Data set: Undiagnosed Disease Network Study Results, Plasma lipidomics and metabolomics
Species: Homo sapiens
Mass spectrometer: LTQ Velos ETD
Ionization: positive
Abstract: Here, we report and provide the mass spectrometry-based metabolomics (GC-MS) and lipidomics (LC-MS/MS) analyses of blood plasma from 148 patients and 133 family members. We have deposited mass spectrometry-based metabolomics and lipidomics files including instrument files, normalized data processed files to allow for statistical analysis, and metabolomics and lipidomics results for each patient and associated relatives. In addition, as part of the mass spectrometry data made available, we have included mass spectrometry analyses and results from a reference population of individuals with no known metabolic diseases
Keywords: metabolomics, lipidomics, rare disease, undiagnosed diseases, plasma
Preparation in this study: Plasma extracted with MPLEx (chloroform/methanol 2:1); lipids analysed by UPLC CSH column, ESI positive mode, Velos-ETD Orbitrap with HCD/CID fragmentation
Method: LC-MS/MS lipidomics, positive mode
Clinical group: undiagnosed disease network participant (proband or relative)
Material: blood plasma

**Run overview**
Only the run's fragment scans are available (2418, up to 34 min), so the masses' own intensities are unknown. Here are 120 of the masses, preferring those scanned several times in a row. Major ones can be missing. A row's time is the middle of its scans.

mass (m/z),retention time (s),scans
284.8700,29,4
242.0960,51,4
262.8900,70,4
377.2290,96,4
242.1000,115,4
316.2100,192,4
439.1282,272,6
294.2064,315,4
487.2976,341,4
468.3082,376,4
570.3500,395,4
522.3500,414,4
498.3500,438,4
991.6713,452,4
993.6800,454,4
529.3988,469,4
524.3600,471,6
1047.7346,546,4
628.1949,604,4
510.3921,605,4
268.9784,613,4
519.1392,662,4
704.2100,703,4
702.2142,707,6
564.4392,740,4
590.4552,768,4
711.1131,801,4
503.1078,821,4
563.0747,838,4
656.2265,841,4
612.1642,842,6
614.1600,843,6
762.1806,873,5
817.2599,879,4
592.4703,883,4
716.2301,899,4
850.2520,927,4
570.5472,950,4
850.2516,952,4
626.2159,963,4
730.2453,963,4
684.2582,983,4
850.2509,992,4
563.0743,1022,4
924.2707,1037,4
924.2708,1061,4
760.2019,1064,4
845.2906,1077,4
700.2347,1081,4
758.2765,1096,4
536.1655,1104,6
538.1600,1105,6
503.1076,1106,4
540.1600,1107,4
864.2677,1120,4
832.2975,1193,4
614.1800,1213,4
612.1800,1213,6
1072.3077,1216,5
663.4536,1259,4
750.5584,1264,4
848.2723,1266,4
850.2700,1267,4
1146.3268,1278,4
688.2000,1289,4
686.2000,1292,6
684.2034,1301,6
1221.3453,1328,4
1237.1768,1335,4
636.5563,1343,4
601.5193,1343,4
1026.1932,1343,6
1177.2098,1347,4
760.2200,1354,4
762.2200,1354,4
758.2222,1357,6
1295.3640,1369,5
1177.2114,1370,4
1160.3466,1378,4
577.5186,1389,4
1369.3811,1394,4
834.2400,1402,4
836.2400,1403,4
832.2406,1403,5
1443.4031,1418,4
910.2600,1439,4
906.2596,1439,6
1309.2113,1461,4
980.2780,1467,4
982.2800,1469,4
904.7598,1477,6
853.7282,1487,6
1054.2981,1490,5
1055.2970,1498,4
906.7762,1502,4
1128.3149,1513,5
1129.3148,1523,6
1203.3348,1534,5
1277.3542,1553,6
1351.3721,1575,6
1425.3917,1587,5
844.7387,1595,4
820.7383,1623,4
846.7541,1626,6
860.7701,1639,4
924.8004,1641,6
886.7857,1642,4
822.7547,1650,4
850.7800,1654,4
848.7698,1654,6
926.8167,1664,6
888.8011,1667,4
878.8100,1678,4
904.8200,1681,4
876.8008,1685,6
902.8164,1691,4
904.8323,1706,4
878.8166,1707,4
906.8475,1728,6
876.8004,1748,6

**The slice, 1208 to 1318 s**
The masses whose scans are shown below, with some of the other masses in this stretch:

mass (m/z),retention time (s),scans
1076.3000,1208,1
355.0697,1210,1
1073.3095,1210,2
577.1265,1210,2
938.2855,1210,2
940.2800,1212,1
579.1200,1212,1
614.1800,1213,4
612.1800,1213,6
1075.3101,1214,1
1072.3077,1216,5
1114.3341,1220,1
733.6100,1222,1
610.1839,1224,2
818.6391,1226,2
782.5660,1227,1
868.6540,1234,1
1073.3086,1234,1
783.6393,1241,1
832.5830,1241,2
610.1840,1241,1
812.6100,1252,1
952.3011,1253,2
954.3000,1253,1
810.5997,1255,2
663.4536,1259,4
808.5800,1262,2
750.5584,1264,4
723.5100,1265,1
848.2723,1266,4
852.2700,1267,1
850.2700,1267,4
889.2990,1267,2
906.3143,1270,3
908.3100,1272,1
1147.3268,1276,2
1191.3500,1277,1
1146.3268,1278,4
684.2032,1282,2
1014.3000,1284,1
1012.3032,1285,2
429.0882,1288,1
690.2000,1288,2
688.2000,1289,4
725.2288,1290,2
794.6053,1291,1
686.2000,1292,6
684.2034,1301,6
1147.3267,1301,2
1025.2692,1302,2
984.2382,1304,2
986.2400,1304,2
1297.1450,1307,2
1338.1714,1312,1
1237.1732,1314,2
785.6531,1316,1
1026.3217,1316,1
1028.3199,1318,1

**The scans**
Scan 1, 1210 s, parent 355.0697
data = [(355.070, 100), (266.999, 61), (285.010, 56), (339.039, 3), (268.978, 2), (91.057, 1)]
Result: Reads as siloxane background ion. Confidence 0.95.

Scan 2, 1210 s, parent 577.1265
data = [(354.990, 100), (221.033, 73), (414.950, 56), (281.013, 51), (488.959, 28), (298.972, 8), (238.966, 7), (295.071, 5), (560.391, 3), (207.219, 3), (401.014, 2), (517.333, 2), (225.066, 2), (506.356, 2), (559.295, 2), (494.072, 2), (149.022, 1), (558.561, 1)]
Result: Reads as siloxane background ion. A better scan would help confirm this. Confidence 0.93.

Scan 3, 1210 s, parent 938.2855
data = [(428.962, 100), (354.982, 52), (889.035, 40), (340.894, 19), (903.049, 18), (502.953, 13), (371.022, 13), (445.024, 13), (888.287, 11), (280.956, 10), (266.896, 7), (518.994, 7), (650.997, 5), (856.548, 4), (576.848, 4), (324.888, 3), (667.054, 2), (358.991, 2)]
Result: Reads as siloxane background ion. A better scan would help confirm this. Confidence 0.93.

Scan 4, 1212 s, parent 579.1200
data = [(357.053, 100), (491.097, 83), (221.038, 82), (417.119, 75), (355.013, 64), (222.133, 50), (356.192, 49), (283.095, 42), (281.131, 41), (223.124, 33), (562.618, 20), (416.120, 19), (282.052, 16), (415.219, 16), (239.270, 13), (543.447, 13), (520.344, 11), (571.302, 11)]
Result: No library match. Formula candidates: C19H29N2NaO15P+ 0.11.

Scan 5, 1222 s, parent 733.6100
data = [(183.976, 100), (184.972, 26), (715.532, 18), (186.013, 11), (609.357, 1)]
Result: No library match. Formula candidates: C42H86O7P+ 0.23.

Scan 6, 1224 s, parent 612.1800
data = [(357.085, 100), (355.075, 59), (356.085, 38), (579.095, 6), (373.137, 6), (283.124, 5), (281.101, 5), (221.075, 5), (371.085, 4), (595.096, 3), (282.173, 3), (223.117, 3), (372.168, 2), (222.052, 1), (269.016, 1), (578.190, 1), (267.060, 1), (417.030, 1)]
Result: Reads as siloxane background ion. A better scan would help confirm this. Confidence 0.85.

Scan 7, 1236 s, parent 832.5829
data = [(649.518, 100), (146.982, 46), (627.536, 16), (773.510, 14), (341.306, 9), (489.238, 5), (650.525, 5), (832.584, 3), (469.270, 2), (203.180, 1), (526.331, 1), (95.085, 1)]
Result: Tentatively the lipid PC 38:4 (C46H84NO8P, [M+Na]+). Confidence 0.50.
Assigned peaks: 832.584 C46H84NNaO8P+ precursor | 773.510 C43H75NaO8P+ (C3H9N lost) | 627.536 C41H71O4+ | 489.238 C25H39NaO6P+ | 341.306 C21H41O3+ | 146.982 C2H5NaO4P+

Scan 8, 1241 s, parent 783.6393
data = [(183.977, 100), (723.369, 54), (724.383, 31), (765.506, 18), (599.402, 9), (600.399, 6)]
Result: Ion formula probably C45H88N2O6P+. A better scan would help confirm this. Much of the strong signal is not assigned to this ion.

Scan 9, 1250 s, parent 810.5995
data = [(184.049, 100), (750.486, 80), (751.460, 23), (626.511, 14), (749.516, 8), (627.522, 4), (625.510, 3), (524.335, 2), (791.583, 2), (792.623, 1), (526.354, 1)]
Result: Probably PC 38:4, C46H84NO8P, as [M+H]+. Confidence 0.72.
Assigned peaks: 626.511 C33H73NO7P+

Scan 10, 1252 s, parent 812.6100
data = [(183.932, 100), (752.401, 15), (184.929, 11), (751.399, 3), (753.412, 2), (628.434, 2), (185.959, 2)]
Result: Ion formula probably C44H88NNaO8P+. A better scan would help confirm this. Much of the strong signal is not assigned to this ion.

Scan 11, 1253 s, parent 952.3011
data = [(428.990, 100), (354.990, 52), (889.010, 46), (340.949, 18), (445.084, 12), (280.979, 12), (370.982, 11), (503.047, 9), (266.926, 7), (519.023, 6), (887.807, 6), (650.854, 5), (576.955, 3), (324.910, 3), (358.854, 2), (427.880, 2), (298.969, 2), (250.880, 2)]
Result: Reads as siloxane background ion. A better scan would help confirm this. Confidence 0.93.

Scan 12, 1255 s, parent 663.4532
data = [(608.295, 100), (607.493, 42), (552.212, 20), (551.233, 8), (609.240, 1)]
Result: Ion formula C42H64O4P+; adduct and structure open. A better scan would help confirm this. Much of the strong signal is not assigned to this ion.

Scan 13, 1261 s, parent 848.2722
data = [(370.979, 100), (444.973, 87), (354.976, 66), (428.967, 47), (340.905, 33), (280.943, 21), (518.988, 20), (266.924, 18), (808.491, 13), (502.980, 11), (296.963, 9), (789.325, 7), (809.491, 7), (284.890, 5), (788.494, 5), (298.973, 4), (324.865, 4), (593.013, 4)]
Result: Reads as siloxane background ion. A better scan would help confirm this. Confidence 0.93.

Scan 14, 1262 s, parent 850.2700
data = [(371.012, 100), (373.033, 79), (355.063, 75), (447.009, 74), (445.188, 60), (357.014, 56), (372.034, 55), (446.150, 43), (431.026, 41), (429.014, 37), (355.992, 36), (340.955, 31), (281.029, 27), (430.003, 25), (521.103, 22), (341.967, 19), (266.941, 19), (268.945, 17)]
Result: Reads as siloxane background ion. A better scan would help confirm this. Confidence 0.93.

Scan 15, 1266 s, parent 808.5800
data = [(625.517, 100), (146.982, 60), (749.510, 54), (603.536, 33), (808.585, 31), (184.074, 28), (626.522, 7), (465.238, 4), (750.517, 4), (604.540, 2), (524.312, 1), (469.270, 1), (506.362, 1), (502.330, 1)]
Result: Ion formula C44H84NNaO8P+; adduct and structure open. Confidence 0.95. Likely class: Glycerophospholipids.
Assigned peaks: 808.585 C44H84NNaO8P+ precursor | 749.510 C41H75NaO8P+ (C3H9N lost) | 603.536 C39H71O4+ | 465.238 C23H39NaO6P+ | 146.982 C2H5NaO4P+

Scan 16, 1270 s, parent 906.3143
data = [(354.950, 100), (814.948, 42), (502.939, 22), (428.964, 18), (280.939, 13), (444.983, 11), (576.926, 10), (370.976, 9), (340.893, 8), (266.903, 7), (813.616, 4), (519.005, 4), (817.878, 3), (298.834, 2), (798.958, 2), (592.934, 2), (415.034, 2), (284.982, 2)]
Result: Reads as siloxane background ion. A better scan would help confirm this. Confidence 0.93.

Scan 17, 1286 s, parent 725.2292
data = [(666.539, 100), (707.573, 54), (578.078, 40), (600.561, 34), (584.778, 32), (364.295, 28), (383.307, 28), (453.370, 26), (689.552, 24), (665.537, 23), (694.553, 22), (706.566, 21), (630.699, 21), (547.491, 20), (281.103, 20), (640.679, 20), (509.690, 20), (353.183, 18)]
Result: Ion formula probably C33H41O18+. Much of the strong signal is not assigned to this ion.

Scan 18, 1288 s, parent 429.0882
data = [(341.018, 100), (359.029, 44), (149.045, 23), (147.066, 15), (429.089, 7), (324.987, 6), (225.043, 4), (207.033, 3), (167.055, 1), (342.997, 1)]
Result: Reads as siloxane background ion. Confidence 0.95.

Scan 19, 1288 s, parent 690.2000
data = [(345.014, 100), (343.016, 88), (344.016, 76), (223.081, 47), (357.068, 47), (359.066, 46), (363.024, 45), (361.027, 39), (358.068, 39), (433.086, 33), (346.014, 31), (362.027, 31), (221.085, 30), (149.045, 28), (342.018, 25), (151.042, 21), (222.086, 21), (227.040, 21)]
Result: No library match. Formula candidates: C30H37NNaO16+ 0.13.

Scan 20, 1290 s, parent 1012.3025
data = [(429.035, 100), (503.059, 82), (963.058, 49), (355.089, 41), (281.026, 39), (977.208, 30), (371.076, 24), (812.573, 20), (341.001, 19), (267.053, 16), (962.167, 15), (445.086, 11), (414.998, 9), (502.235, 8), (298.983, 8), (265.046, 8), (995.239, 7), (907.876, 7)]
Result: Reads as siloxane background ion. A better scan would help confirm this. Confidence 0.93.

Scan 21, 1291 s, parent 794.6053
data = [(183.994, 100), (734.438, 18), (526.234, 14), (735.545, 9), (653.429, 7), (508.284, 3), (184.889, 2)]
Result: Probably PC 38:3, C46H86NO8P, as [M+H-H2O]+. Confidence 0.72.

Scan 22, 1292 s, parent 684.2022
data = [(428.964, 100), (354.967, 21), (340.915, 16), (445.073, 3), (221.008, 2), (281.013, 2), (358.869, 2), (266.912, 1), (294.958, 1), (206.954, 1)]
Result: Reads as siloxane background ion. A better scan would help confirm this. Confidence 0.93.

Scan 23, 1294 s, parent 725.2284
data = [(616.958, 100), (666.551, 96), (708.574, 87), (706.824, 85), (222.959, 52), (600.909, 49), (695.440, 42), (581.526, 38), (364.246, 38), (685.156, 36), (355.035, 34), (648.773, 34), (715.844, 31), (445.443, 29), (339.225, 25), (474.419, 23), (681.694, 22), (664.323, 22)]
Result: Ion formula probably C33H41O18+. Much of the strong signal is not assigned to this ion.

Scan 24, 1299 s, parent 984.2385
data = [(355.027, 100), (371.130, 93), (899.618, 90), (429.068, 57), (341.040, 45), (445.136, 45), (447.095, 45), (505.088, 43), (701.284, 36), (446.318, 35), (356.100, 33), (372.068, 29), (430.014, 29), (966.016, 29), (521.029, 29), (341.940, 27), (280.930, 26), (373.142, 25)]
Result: Reads as siloxane background ion. A better scan would help confirm this. Confidence 0.93.

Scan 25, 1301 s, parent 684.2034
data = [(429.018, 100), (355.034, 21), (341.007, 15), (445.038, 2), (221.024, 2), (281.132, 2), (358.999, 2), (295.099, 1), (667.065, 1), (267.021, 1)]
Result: Reads as siloxane background ion. A better scan would help confirm this. Confidence 0.93.

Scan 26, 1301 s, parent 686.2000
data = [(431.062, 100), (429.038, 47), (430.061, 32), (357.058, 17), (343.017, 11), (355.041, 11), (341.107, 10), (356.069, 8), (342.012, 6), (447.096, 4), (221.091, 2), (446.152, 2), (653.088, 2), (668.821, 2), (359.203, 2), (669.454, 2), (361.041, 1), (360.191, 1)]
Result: Reads as siloxane background ion. A better scan would help confirm this. Confidence 0.93.

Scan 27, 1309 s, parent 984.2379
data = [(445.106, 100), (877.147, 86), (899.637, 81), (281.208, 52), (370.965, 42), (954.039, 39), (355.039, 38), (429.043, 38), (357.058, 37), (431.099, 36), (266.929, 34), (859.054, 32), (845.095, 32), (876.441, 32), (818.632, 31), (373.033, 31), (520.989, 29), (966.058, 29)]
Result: Reads as siloxane background ion. A better scan would help confirm this. Confidence 0.93.

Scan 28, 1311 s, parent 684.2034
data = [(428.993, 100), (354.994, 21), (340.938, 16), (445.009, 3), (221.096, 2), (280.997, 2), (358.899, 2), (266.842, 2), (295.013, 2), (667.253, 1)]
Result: Reads as siloxane background ion. A better scan would help confirm this. Confidence 0.93.

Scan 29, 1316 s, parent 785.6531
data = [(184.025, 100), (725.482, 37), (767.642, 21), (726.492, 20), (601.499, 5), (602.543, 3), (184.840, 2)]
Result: Ion formula probably C45H90N2O6P+.

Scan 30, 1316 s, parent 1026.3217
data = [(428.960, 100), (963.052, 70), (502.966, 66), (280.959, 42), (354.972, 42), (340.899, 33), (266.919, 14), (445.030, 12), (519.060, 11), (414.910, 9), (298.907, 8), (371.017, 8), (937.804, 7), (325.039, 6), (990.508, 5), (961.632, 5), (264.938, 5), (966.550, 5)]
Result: Ion formula probably C39H63N7O17P3S+. Confidence 0.56.
Possible structures for C39H62N7O17P3S [M+H]+ (probability): octadecatetraenoyl-CoA, CCC=CCC=CCC=CCC=CCCCCC(=O)SCCNC(=O)CCNC(=O)C(O)C(C)(C)COP(=O)(O)OP(=O)(O)OCC1OC(n2cnc3c(N)ncnc32)C(O)C1OP(=O)(O)O, p=0.16 | something else, p=0.84

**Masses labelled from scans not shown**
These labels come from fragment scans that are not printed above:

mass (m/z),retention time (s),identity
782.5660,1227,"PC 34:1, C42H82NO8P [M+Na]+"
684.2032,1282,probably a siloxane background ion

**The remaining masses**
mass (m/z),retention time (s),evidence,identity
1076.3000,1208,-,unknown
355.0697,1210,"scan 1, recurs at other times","probably a siloxane background ion (perhaps background, or a peak's tail)"
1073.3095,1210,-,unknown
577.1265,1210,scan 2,probably a siloxane background ion
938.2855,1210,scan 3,probably a siloxane background ion
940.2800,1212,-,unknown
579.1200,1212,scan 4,unknown
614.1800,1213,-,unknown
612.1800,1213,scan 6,probably a siloxane background ion
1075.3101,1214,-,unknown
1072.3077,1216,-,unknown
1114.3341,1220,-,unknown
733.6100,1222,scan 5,unknown
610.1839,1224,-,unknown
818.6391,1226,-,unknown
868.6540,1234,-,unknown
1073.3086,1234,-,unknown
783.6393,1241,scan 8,tentatively C45H88N2O6P+ (the spectrum may be mixed)
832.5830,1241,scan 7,"tentatively PC 38:4, C46H84NO8P [M+Na]+"
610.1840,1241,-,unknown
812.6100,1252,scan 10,tentatively C44H88NNaO8P+ (the spectrum may be mixed)
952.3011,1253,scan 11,probably a siloxane background ion
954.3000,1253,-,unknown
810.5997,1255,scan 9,"likely PC 38:4, C46H84NO8P [M+H]+"
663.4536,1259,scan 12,probably C42H64O4P+ (the spectrum may be mixed)
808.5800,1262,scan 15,C44H84NNaO8P+
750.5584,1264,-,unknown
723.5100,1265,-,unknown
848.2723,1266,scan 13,probably a siloxane background ion
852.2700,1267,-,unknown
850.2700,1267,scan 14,probably a siloxane background ion
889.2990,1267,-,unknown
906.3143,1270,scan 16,probably a siloxane background ion
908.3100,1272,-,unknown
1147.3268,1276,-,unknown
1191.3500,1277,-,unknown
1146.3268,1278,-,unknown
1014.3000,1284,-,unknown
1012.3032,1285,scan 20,probably a siloxane background ion
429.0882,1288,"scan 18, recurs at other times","probably a siloxane background ion (perhaps background, or a peak's tail)"
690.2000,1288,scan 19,unknown
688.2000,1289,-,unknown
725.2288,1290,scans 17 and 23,tentatively C33H41O18+ (the spectrum may be mixed)
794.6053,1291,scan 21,"likely PC 38:3, C46H86NO8P [M+H-H2O]+"
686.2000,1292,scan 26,probably a siloxane background ion
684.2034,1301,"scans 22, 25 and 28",probably a siloxane background ion
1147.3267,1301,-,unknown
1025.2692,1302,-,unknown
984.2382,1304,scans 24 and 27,probably a siloxane background ion
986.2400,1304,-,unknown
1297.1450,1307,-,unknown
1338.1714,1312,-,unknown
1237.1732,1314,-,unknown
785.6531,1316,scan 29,tentatively C45H90N2O6P+
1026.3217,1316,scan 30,tentatively C39H63N7O17P3S+
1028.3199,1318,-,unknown